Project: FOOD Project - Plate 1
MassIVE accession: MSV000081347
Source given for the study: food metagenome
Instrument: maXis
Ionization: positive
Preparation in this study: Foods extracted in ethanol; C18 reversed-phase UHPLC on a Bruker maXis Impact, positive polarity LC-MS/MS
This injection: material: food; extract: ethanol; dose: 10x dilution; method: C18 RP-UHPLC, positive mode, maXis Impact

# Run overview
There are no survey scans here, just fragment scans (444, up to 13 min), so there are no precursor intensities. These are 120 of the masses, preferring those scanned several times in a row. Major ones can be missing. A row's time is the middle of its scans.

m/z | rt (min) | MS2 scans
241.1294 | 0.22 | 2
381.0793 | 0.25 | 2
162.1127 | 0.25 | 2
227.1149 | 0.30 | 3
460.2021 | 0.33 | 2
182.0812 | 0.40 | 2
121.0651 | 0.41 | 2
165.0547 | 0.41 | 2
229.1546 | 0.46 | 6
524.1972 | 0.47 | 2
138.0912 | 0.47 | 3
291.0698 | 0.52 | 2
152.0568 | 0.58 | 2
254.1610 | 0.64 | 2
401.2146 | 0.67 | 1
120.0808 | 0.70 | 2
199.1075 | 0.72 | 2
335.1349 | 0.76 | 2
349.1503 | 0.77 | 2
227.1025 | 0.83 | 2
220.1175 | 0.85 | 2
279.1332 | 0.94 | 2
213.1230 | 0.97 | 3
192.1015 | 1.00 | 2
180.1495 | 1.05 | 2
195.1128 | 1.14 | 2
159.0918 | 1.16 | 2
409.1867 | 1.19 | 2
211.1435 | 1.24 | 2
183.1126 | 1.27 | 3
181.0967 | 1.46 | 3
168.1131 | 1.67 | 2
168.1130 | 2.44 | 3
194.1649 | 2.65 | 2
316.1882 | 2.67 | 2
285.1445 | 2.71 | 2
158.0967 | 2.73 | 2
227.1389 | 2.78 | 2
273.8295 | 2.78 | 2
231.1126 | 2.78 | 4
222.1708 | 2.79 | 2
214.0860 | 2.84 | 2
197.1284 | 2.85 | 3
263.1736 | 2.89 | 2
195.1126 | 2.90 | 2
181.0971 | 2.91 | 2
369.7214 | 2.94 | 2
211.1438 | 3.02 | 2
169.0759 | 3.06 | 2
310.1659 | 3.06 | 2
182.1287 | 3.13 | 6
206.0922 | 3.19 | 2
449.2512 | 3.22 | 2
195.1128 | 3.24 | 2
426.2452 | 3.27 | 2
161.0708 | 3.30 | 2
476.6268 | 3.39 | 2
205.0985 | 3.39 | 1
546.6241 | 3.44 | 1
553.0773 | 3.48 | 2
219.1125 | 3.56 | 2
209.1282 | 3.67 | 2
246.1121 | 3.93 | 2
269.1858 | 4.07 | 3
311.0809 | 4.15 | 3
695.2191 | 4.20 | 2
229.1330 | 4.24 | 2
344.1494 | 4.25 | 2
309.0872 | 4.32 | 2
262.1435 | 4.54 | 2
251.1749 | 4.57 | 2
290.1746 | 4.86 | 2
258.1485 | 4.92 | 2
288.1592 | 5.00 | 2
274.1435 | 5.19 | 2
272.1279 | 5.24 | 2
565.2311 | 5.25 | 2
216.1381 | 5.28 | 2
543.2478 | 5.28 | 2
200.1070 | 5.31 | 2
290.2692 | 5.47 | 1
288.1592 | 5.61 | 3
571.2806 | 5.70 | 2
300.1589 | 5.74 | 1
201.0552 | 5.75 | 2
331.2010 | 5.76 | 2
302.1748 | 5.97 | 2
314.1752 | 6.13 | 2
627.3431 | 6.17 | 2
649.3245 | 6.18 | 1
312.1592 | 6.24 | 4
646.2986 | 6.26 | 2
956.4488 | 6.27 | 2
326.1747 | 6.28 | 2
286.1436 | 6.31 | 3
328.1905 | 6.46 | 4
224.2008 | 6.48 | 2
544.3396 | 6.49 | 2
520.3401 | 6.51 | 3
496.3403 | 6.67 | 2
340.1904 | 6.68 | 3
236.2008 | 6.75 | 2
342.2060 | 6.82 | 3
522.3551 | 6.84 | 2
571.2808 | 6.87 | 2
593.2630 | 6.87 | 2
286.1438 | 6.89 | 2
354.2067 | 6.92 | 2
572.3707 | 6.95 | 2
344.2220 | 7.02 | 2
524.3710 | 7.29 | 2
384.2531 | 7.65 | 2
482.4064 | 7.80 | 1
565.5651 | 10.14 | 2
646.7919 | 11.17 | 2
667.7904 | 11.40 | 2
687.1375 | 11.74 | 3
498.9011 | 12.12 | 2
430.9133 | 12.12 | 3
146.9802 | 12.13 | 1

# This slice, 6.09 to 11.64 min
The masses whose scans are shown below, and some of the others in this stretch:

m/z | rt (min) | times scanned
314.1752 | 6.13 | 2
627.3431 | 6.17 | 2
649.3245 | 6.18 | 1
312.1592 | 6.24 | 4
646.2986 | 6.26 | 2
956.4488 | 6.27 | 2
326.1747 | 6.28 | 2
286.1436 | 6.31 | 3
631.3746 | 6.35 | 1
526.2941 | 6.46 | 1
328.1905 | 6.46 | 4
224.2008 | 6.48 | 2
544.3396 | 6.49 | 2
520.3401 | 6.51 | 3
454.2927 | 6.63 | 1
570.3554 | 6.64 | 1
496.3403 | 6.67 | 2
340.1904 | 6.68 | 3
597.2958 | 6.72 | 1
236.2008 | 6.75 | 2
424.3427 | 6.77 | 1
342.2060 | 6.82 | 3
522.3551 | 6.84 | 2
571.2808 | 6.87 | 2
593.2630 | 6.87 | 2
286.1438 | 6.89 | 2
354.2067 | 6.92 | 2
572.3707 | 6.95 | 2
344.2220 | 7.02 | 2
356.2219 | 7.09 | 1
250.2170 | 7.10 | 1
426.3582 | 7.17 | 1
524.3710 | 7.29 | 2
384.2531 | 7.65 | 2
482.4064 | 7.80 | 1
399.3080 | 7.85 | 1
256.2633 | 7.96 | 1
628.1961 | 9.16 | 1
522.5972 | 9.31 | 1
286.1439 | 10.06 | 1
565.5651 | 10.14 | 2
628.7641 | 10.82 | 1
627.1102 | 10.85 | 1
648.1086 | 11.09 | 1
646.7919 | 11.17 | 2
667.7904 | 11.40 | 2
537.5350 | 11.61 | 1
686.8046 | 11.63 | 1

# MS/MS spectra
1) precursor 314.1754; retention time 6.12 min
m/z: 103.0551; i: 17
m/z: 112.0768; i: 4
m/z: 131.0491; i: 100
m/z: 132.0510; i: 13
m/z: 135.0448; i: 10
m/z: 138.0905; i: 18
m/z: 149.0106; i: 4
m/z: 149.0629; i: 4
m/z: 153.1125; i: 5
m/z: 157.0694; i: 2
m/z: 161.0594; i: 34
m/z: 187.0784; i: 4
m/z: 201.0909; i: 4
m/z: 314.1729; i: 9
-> Ion formula C19H24NO3+; adduct and structure open. (p = 1.00). Likely class: Benzodioxoles.
Annotated peaks: 103.0551: C8H7+; 131.0491: C9H7O+; 135.0448: C8H7O2+; 138.0905: C8H12NO+; 161.0594: C10H9O2+; 201.0909: C13H13O2+; 314.1729: precursor

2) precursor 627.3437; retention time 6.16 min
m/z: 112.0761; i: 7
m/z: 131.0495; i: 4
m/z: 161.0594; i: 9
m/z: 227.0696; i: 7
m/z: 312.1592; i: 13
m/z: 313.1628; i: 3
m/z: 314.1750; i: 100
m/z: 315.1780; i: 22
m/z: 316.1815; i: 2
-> Ion formula C38H47N2O6+; adduct and structure open. (p = 0.94). Likely class: Benzodioxoles.
Annotated peaks: 112.0761: C6H10NO+; 131.0495: C9H7O+; 161.0594: C10H9O2+; 227.0696: C14H11O3+; 312.1592: C19H22NO3+; 314.1750: C19H24NO3+

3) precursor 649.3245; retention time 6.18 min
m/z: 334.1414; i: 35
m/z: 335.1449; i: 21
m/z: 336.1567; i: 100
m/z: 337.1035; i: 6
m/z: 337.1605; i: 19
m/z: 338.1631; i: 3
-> Tentative composition C38H46N2NaO6+. (p = 0.83).
Annotated peaks: 334.1414: C19H21NNaO3+; 335.1449: C16H24NaO6+; 336.1567: C19H23NNaO3+; 337.1035: C18H18NaO5+

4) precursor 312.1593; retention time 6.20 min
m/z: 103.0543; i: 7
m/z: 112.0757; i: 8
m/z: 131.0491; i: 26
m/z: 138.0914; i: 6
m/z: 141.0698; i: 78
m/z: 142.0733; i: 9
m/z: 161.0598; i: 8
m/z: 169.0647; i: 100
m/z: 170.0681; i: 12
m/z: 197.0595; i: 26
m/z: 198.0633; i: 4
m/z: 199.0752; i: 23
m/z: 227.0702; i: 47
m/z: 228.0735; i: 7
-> Ion formula C19H22NO3+; adduct and structure open. (p = 1.00). Likely class: Benzodioxoles.
Annotated peaks: 103.0543: C8H7+; 112.0757: C6H10NO+; 131.0491: C9H7O+; 138.0914: C8H12NO+; 141.0698: C11H9+; 161.0598: C10H9O2+; 169.0647: C12H9O+; 197.0595: C13H9O2+; 199.0752: C13H11O2+; 227.0702: C14H11O3+ (loss of C5H11N)

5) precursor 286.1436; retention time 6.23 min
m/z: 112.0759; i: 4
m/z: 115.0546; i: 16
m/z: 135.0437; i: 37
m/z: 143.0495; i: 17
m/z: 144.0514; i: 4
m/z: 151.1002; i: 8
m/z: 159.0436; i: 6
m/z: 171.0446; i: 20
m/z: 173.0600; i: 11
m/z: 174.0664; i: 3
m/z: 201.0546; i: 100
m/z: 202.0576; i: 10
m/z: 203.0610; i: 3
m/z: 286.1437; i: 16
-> Putatively Piperine (C17H19NO3, [M+H]+): O=C(C=CC=Cc1ccc2c(c1)OCO2)N1CCCCC1. Class: Alkaloids and derivatives.
Annotated peaks: 112.0759: C6H10NO+ (piece *C(=O)N1CCCCC1); 115.0546: C9H7+; 135.0437: C8H7O2+; 143.0495: C10H7O+; 159.0436: C10H7O2+; 171.0446: C11H7O2+; 173.0600: C11H9O2+ (piece *C=CC=Cc1ccc2c(c1)OCO2); 201.0546: C12H9O3+ (piece *C(=O)C=CC=Cc1ccc2c(c1)OCO2); 286.1437: precursor

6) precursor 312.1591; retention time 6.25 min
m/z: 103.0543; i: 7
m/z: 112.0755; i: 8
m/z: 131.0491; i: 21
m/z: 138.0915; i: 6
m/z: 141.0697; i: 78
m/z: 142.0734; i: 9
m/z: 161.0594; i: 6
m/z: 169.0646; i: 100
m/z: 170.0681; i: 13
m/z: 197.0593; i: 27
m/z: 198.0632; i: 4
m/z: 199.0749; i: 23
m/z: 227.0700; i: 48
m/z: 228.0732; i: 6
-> Ion formula C19H22NO3+; adduct and structure open. (p = 1.00). Likely class: Benzodioxoles.
Annotated peaks: 103.0543: C8H7+; 112.0755: C6H10NO+; 131.0491: C9H7O+; 138.0915: C8H12NO+; 141.0697: C11H9+; 161.0594: C10H9O2+; 169.0646: C12H9O+; 197.0593: C13H9O2+; 199.0749: C13H11O2+; 227.0700: C14H11O3+ (loss of C5H11N)

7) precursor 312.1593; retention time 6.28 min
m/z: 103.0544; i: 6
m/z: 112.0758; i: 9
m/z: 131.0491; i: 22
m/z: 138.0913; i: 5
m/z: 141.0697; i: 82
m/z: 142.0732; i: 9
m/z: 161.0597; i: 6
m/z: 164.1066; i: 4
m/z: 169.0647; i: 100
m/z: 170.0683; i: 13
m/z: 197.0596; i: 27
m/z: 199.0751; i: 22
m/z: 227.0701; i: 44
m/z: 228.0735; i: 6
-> Ion formula C19H22NO3+; adduct and structure open. (p = 1.00). Likely class: Benzodioxoles.
Annotated peaks: 103.0544: C8H7+; 112.0758: C6H10NO+; 131.0491: C9H7O+; 138.0913: C8H12NO+; 141.0697: C11H9+; 161.0597: C10H9O2+; 169.0647: C12H9O+; 197.0596: C13H9O2+; 199.0751: C13H11O2+; 227.0701: C14H11O3+ (loss of C5H11N)

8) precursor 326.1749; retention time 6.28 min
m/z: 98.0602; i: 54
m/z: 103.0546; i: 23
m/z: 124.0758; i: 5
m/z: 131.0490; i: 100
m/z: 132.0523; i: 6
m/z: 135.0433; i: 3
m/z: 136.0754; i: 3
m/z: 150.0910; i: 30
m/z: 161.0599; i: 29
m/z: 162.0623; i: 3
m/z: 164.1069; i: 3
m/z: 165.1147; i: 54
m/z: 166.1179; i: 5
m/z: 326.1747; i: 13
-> Ion formula C20H24NO3+; adduct and structure open. (p = 1.00). Likely class: Benzodioxoles.
Annotated peaks: 98.0602: C5H8NO+; 103.0546: C8H7+; 124.0758: C7H10NO+; 131.0490: C9H7O+; 150.0910: C9H12NO+; 161.0599: C10H9O2+; 165.1147: C10H15NO+•; 326.1747: precursor

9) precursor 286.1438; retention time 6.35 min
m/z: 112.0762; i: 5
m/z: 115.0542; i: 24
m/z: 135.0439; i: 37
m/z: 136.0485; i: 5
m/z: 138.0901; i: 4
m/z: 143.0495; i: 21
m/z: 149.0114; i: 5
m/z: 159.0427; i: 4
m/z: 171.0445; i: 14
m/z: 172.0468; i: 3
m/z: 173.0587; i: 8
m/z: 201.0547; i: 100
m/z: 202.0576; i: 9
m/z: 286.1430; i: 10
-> Neutral formula C17H19NO3 ([M+H]+); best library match Piperine, SMILES O=C(C=CC=Cc1ccc2c(c1)OCO2)N1CCCCC1. Belongs to Alkaloids and derivatives.
Annotated peaks: 112.0762: C6H10NO+ (piece *C(=O)N1CCCCC1); 115.0542: C9H7+; 135.0439: C8H7O2+; 143.0495: C10H7O+; 171.0445: C11H7O2+; 173.0587: C11H9O2+ (piece *C=CC=Cc1ccc2c(c1)OCO2); 201.0547: C12H9O3+ (piece *C(=O)C=CC=Cc1ccc2c(c1)OCO2); 286.1430: precursor

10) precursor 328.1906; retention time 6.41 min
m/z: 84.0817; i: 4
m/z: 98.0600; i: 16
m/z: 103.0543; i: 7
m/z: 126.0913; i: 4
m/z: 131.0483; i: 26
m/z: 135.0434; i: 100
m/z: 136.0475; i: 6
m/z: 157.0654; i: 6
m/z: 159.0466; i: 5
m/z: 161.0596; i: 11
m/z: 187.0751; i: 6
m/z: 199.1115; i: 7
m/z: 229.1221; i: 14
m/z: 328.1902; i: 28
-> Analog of Pipernonaline (O=C(C=CCCCCC=Cc1ccc2c(c1)OCO2)N1CCCCC1); mass difference -14.0157, -CH2. Ion C20H26NO3+, neutral C20H25NO3. The link is tentative.
Annotated peaks: 84.0817: C5H10N+; 98.0600: C5H8NO+; 103.0543: C8H7+; 131.0483: C9H7O+; 135.0434: C8H7O2+; 157.0654: C11H9O+; 161.0596: C10H9O2+; 187.0751: C12H11O2+; 199.1115: C14H15O+; 229.1221: C15H17O2+ (loss of C5H9NO); 328.1902: precursor

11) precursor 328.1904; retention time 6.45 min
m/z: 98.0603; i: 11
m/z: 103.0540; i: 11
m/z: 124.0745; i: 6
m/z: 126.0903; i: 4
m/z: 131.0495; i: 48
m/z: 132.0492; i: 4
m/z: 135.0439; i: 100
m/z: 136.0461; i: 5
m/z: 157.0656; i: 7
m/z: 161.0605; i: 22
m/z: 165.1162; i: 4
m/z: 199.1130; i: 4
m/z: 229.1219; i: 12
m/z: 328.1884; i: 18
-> Ion formula C20H26NO3+; adduct and structure open. (p = 1.00). Likely class: Benzodioxoles.
Annotated peaks: 98.0603: C5H8NO+; 103.0540: C8H7+; 131.0495: C9H7O+; 135.0439: C8H7O2+; 157.0656: C11H9O+; 161.0605: C10H9O2+; 229.1219: C15H17O2+ (loss of C5H9NO); 328.1884: precursor

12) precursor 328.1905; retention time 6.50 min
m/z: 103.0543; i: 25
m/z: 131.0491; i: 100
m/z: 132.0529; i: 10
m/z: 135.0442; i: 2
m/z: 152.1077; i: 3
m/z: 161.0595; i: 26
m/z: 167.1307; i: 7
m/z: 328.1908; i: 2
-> Ion formula C20H26NO3+; adduct and structure open. (p = 1.00). Likely class: Benzodioxoles.
Annotated peaks: 103.0543: C8H7+; 131.0491: C9H7O+; 161.0595: C10H9O2+; 328.1908: precursor

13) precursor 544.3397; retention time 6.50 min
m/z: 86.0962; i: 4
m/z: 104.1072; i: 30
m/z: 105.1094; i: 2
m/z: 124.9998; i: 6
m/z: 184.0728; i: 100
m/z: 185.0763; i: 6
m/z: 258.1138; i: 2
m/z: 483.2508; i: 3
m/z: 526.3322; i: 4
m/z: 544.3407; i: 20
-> lysophosphatidylcholine; LPC 20:4; C28H50NO7P; [M+H]+. Double-bond position and branching are not determined.
Annotated peaks: 86.0962: C5H12N+; 104.1072: C5H14NO+; 124.9998: C2H6O4P+; 184.0728: C5H15NO4P+; 544.3407: precursor

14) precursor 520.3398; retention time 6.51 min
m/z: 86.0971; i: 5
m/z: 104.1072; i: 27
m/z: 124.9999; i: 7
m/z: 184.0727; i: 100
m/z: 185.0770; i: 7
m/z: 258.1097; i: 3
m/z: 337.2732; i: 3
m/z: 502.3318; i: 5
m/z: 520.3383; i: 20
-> [M+H]+ of LPC 18:2, C26H50NO7P (rule-based lipid annotation).
Annotated peaks: 86.0971: C5H12N+; 104.1072: C5H14NO+; 124.9999: C2H6O4P+; 184.0727: C5H15NO4P+; 520.3383: precursor

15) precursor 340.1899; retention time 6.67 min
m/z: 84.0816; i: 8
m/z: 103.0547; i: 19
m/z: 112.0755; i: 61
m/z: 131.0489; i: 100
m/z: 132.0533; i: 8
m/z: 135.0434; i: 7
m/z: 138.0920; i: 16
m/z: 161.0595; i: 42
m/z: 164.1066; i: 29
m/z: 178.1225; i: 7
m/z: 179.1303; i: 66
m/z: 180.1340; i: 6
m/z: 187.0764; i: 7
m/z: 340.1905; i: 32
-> Ion formula C21H26NO3+; adduct and structure open. (p = 0.99). Likely class: Benzodioxoles.
Annotated peaks: 84.0816: C5H10N+; 103.0547: C8H7+; 112.0755: C6H10NO+; 131.0489: C9H7O+; 135.0434: C8H7O2+; 138.0920: C8H12NO+; 161.0595: C10H9O2+; 164.1066: C10H14NO+; 178.1225: C11H16NO+; 179.1303: C11H17NO+•; 340.1905: precursor

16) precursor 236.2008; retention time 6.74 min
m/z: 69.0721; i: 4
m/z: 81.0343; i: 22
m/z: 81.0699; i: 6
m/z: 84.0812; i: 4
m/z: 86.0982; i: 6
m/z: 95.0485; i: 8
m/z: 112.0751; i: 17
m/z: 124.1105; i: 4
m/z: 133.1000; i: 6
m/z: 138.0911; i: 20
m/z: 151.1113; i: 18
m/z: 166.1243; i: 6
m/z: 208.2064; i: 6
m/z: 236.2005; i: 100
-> Likely the lipid FA 10:2 amide of piperidine (C15H25NO, [M+H]+). (p = 0.76).
Annotated peaks: 81.0343: C5H5O+; 81.0699: C6H9+; 84.0812: C5H10N+; 95.0485: C6H7O+; 112.0751: C6H10NO+; 138.0911: C8H12NO+ (loss of C7H14); 151.1113: C10H15O+ (loss of C5H11N); 208.2064: C14H26N+ (loss of CO); 236.2005: precursor

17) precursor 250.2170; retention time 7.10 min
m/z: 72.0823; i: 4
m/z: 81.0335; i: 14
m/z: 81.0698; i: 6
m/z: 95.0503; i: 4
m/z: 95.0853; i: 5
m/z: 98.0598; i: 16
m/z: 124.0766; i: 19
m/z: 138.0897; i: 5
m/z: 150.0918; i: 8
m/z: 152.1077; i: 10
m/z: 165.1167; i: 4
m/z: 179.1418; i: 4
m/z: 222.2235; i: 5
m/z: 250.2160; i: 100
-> A weak lead: FA 12:2 amide of pyrrolidine, C16H27NO, [M+H]+. (p = 0.67).
Annotated peaks: 81.0335: C5H5O+; 81.0698: C6H9+; 95.0853: C7H11+; 98.0598: C5H8NO+; 124.0766: C7H10NO+; 150.0918: C9H12NO+; 152.1077: C9H14NO+ (loss of C7H14); 250.2160: precursor

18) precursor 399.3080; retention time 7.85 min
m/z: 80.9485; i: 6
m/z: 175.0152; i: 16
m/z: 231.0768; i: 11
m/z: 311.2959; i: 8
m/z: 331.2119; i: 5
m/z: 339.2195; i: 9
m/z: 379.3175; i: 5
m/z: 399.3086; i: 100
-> Ion formula C21H44NaO5+; adduct and structure open. Another ion of the same compound would help confirm this.

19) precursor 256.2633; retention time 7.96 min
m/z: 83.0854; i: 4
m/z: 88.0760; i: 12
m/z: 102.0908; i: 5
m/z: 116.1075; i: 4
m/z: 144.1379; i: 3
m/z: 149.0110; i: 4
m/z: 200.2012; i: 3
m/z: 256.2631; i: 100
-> [M+H]+ of C16H33NO; probably Palmitamide, CCCCCCCCCCCCCCCC(N)=O or a near isomer. (p = 0.73).
Annotated peaks: 83.0854: C6H11+; 88.0760: C4H10NO+; 102.0908: C5H12NO+; 116.1075: C6H14NO+; 144.1379: C8H18NO+; 200.2012: C12H26NO+ (loss of C4H8); 256.2631: precursor

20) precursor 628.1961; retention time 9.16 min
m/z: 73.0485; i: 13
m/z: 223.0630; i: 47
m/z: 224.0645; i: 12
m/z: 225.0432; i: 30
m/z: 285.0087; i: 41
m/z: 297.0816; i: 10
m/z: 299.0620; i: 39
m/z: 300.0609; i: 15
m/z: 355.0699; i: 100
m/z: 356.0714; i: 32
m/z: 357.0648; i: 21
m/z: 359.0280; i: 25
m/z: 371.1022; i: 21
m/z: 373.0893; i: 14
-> Likely siloxane background ion. (p = 0.95)

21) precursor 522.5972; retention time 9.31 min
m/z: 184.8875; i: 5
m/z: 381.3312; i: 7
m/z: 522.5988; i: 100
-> Tentative composition C36H76N+. This scan alone may not settle the call.

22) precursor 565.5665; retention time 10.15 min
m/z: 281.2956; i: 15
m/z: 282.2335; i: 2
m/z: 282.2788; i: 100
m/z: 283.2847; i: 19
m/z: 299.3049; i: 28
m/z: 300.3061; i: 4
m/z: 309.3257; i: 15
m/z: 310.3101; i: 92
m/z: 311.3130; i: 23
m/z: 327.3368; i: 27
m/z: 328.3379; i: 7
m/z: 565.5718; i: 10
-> [M+H]+ of C36H72N2O2; probably N-[2-(hexadecanoylamino)ethyl]octadecanamide, CCCCCCCCCCCCCCCCCC(=O)NCCNC(=O)CCCCCCCCCCCCCCC or a near isomer. (p = 0.73). Likely class: Fatty Acyls.
Annotated peaks: 281.2956: C18H37N2+; 282.2788: C18H36NO+; 299.3049: C18H39N2O+; 309.3257: C20H41N2+; 310.3101: C20H40NO+; 327.3368: C20H43N2O+; 565.5718: precursor

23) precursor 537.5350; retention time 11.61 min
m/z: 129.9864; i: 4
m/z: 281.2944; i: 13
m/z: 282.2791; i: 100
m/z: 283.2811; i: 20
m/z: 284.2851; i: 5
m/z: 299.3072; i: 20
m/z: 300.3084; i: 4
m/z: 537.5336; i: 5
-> [M+H]+ of C34H68N2O2; a weak lead is N-[2-(hexadecanoylamino)ethyl]hexadecanamide, CCCCCCCCCCCCCCCC(=O)NCCNC(=O)CCCCCCCCCCCCCCC or something close to it. (p = 0.67). Likely class: Fatty Acyls. This scan alone may not settle the call.
Annotated peaks: 281.2944: C18H37N2+; 282.2791: C18H36NO+; 537.5336: precursor

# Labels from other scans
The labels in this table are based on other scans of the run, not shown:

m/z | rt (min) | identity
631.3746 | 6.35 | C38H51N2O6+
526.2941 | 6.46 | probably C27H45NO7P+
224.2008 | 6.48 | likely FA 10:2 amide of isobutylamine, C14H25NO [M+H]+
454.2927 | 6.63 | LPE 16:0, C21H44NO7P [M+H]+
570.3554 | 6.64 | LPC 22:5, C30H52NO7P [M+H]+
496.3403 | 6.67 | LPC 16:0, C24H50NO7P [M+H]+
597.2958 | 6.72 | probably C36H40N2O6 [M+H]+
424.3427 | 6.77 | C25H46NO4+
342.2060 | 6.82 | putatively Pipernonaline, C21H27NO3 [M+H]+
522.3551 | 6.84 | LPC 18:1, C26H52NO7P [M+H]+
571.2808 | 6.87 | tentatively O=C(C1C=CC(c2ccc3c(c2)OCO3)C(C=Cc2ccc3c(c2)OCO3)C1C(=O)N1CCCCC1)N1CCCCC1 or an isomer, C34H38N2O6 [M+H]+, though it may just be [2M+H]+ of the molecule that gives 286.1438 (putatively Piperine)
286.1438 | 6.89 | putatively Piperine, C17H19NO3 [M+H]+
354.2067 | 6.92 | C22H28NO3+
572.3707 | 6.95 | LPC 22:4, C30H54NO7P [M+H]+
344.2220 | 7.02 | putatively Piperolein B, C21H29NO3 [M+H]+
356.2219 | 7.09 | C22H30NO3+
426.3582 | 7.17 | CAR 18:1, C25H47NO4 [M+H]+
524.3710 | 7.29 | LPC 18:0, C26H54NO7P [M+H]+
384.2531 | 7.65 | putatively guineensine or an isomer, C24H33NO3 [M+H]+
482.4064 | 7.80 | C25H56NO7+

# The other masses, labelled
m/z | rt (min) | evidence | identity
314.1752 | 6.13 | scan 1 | C19H24NO3+
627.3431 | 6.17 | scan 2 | C38H47N2O6+
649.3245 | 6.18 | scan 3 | tentatively C38H46N2NaO6+
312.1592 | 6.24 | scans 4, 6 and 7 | C19H22NO3+
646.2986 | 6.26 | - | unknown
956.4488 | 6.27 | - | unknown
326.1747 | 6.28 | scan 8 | C20H24NO3+
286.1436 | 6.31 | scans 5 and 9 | putatively Piperine, C17H19NO3 [M+H]+
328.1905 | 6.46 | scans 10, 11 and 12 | C20H26NO3+
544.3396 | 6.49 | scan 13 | LPC 20:4, C28H50NO7P [M+H]+
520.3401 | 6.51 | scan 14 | LPC 18:2, C26H50NO7P [M+H]+
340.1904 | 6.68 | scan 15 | C21H26NO3+
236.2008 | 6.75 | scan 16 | likely FA 10:2 amide of piperidine, C15H25NO [M+H]+
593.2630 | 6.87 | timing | probably [2M+Na]+ of the molecule that gives 286.1438 (putatively Piperine)
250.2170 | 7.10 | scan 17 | tentatively FA 12:2 amide of pyrrolidine, C16H27NO [M+H]+
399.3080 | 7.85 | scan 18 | probably C21H44NaO5+
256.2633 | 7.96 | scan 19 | likely Palmitamide or an isomer, C16H33NO [M+H]+, usually a lab contaminant
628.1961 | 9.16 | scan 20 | probably a siloxane background ion
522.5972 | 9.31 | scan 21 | tentatively C36H76N+
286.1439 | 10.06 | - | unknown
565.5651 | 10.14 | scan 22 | likely N-[2-(hexadecanoylamino)ethyl]octadecanamide or an isomer, C36H72N2O2 [M+H]+, usually a lab contaminant
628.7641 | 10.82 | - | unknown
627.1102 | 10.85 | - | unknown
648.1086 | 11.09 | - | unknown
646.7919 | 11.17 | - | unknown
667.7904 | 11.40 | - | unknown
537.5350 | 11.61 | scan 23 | tentatively N-[2-(hexadecanoylamino)ethyl]hexadecanamide or an isomer, C34H68N2O2 [M+H]+, usually a lab contaminant
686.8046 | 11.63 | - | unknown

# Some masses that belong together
- At 6.89 min, 2 masses probably come from one molecule, putatively Piperine (C17H19NO3): 286.1438 [M+H]+ and 593.2630 [2M+Na]+.